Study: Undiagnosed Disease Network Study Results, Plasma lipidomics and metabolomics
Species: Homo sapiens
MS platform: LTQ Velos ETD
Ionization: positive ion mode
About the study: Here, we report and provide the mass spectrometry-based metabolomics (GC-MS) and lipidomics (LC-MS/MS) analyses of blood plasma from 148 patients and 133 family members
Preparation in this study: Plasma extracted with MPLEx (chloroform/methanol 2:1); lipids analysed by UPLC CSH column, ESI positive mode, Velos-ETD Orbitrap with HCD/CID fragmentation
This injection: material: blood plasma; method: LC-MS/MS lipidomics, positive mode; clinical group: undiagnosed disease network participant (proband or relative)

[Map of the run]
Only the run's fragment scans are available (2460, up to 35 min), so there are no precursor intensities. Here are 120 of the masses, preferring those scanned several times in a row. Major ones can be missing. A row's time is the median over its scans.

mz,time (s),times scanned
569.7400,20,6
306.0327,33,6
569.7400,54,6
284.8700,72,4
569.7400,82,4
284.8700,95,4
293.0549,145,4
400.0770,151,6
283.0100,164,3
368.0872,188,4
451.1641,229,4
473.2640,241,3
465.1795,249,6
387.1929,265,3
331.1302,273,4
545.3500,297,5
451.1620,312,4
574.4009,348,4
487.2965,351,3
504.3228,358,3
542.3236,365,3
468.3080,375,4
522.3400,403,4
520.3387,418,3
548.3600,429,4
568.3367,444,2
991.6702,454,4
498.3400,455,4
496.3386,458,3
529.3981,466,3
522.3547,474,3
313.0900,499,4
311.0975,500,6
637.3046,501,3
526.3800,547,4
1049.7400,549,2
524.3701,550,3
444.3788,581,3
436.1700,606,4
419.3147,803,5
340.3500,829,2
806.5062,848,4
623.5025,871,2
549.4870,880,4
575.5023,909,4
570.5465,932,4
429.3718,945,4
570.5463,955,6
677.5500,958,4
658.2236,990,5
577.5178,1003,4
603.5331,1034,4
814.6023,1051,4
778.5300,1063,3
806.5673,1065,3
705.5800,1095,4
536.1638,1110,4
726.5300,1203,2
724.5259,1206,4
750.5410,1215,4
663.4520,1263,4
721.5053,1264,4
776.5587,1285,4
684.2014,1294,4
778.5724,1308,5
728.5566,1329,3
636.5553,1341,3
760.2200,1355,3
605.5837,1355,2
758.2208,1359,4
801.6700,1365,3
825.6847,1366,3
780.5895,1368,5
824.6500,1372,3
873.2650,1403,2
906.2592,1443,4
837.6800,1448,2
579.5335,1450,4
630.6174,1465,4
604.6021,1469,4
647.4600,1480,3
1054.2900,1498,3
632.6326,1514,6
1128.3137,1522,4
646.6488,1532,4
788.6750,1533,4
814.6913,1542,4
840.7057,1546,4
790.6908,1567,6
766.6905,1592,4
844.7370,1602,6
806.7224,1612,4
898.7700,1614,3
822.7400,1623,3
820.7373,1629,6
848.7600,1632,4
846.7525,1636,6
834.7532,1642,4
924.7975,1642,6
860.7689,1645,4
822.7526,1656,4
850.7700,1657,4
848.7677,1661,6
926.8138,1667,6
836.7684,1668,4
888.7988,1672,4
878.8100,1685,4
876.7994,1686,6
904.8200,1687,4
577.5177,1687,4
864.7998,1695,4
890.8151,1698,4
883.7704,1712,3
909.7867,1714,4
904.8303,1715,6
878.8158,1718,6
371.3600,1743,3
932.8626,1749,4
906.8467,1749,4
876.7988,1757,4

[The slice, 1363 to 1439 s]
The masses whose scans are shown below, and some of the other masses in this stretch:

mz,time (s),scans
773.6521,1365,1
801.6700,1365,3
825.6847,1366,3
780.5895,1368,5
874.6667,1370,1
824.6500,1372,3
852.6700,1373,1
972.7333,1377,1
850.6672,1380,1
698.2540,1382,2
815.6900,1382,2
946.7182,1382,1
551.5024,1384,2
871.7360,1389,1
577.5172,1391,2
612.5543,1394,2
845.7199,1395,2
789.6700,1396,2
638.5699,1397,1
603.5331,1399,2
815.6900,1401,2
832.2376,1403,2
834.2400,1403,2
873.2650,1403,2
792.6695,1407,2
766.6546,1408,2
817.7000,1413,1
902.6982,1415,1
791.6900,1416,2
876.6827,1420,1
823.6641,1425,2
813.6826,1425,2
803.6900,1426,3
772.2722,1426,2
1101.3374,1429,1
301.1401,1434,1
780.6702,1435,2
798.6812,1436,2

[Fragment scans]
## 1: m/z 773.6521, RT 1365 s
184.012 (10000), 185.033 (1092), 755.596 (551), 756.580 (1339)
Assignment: Probably SM 39:1;O2, C44H89N2O6P, as [M+H]+. This scan alone may not settle the call.

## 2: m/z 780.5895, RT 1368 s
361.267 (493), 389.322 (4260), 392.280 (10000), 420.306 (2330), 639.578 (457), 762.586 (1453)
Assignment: Tentative composition C45H83NO7P+.
Peaks:
  392.280 C23H38NO4+

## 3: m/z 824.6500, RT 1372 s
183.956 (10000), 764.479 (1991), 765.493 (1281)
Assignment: A weak lead: PC 40:2, C48H92NO8P, [M+H-H2O]+. This scan alone may not settle the call.

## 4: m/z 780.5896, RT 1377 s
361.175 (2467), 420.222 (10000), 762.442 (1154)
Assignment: A weak lead: PE 40:3, C45H84NO8P, [M+H-H2O]+. This scan alone may not settle the call.

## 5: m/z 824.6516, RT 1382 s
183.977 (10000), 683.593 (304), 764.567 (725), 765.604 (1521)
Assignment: Likely formula C48H90NO7P ([M+H]+, ion C48H91NO7P+). This scan alone may not settle the call.
Peaks:
  765.604 C45H84NO6P+•

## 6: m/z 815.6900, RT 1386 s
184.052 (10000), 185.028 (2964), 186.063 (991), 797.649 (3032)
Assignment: A weak lead: SM 42:2;O2, C47H93N2O6P, [M+H]+. The selected precursor is its M+2 isotope peak.

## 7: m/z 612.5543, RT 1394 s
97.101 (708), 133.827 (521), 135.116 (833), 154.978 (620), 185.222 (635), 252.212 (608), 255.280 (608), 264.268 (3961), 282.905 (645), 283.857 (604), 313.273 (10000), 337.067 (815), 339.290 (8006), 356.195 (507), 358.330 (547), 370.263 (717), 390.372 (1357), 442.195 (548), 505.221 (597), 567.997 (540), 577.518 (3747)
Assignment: Tentative composition C37H74NO5+. This scan alone may not settle the call.
Peaks:
  577.518 C37H69O4+ loss of H2O + NH3
  358.330 C21H44NO3+
  339.290 C21H39O3+
  313.273 C19H37O3+
  264.268 C18H34N+
  135.116 C10H15+
  97.101 C7H13+

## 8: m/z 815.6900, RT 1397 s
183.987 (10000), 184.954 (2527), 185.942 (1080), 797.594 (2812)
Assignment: Tentative composition C47H94N2O6P+. The selected precursor is its M+2 isotope peak.

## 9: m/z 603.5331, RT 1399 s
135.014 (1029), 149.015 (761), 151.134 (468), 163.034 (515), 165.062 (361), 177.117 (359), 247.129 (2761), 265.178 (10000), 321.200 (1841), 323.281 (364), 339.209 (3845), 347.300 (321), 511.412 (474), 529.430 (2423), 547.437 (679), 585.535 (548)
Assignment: Ion formula C39H71O4+; adduct and structure open. This scan alone may not settle the call.

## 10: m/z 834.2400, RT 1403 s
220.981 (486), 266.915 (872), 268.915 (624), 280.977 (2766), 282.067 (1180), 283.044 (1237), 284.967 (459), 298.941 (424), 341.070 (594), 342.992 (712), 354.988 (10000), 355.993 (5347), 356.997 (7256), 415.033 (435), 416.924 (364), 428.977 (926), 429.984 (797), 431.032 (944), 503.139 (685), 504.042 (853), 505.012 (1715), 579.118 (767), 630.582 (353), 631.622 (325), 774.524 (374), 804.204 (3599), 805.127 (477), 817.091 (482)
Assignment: Likely siloxane background ion. This scan alone may not settle the call.

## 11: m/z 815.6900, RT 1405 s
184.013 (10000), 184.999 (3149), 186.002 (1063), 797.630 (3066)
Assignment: A weak lead: SM 42:2;O2, C47H93N2O6P, [M+H]+. The selected precursor is its M+2 isotope peak.

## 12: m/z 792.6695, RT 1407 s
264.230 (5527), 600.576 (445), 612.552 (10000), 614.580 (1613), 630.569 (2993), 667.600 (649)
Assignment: Ion formula C48H90NO7+; adduct and structure open. This scan alone may not settle the call.

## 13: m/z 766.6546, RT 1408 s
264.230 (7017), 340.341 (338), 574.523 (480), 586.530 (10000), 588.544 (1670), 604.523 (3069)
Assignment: Ion formula C46H88NO7+; adduct and structure open. This scan alone may not settle the call.

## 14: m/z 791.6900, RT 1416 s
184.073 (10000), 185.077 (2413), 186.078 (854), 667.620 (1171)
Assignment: A weak lead: PE-Cer 43:0;O2, C45H93N2O6P, [M+H]+. The selected precursor is its M+2 isotope peak.

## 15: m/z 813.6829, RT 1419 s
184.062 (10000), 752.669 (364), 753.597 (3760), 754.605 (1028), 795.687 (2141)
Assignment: Probably SM 42:2;O2, C47H93N2O6P, as [M+H]+. This scan alone may not settle the call.
Peaks:
  184.062 C11H8N2O+•

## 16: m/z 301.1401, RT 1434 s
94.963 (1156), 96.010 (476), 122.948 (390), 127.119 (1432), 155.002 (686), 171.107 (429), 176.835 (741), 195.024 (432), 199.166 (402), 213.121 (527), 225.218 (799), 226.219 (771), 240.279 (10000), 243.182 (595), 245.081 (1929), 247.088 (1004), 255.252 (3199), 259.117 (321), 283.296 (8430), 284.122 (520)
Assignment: Ion formula C16H22NaO4+; adduct and structure open. Another ion of the same compound would help confirm this.

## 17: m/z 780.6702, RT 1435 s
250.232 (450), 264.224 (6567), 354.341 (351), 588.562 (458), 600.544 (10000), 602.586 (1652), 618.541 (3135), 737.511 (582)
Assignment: Ion formula C47H90NO7+; adduct and structure open. This scan alone may not settle the call.

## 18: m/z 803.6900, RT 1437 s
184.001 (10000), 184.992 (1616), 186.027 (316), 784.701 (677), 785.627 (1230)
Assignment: Tentative composition C46H94N2O6P+. The selected precursor is its M+2 isotope peak.

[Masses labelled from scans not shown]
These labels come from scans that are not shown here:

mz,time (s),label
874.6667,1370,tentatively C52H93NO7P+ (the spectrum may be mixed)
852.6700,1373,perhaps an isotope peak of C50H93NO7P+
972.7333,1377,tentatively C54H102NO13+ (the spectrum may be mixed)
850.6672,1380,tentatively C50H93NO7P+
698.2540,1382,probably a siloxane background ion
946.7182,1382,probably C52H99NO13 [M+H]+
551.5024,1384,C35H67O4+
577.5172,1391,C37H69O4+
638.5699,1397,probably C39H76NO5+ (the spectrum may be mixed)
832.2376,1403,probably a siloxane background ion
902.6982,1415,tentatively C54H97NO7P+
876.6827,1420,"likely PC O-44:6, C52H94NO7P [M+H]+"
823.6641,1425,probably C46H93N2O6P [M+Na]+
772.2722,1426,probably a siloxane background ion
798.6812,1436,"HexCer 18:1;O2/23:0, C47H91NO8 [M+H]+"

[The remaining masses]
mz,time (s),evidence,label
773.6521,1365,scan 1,"likely SM 39:1;O2, C44H89N2O6P [M+H]+"
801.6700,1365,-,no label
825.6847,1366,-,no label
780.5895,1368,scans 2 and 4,"tentatively PE 40:3, C45H84NO8P [M+H-H2O]+"
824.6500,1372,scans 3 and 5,"tentatively PC 40:2, C48H92NO8P [M+H-H2O]+"
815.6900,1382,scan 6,perhaps an isotope peak of C47H94N2O6P+
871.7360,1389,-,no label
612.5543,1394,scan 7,tentatively C37H74NO5+
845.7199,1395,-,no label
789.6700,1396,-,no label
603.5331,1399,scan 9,probably C39H71O4+
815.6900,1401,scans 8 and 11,perhaps an isotope peak of C47H94N2O6P+
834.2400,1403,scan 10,probably a siloxane background ion
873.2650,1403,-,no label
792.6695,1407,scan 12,probably C48H90NO7+
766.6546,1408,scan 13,probably C46H88NO7+
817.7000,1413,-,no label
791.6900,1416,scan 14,perhaps an isotope peak of C45H94N2O6P+
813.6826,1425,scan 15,"likely SM 42:2;O2, C47H93N2O6P [M+H]+"
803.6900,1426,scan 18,perhaps an isotope peak of C46H94N2O6P+
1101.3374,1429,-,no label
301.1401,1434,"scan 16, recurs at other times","probably C16H22NaO4+ (perhaps background, or a peak's tail)"
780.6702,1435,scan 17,probably C47H90NO7+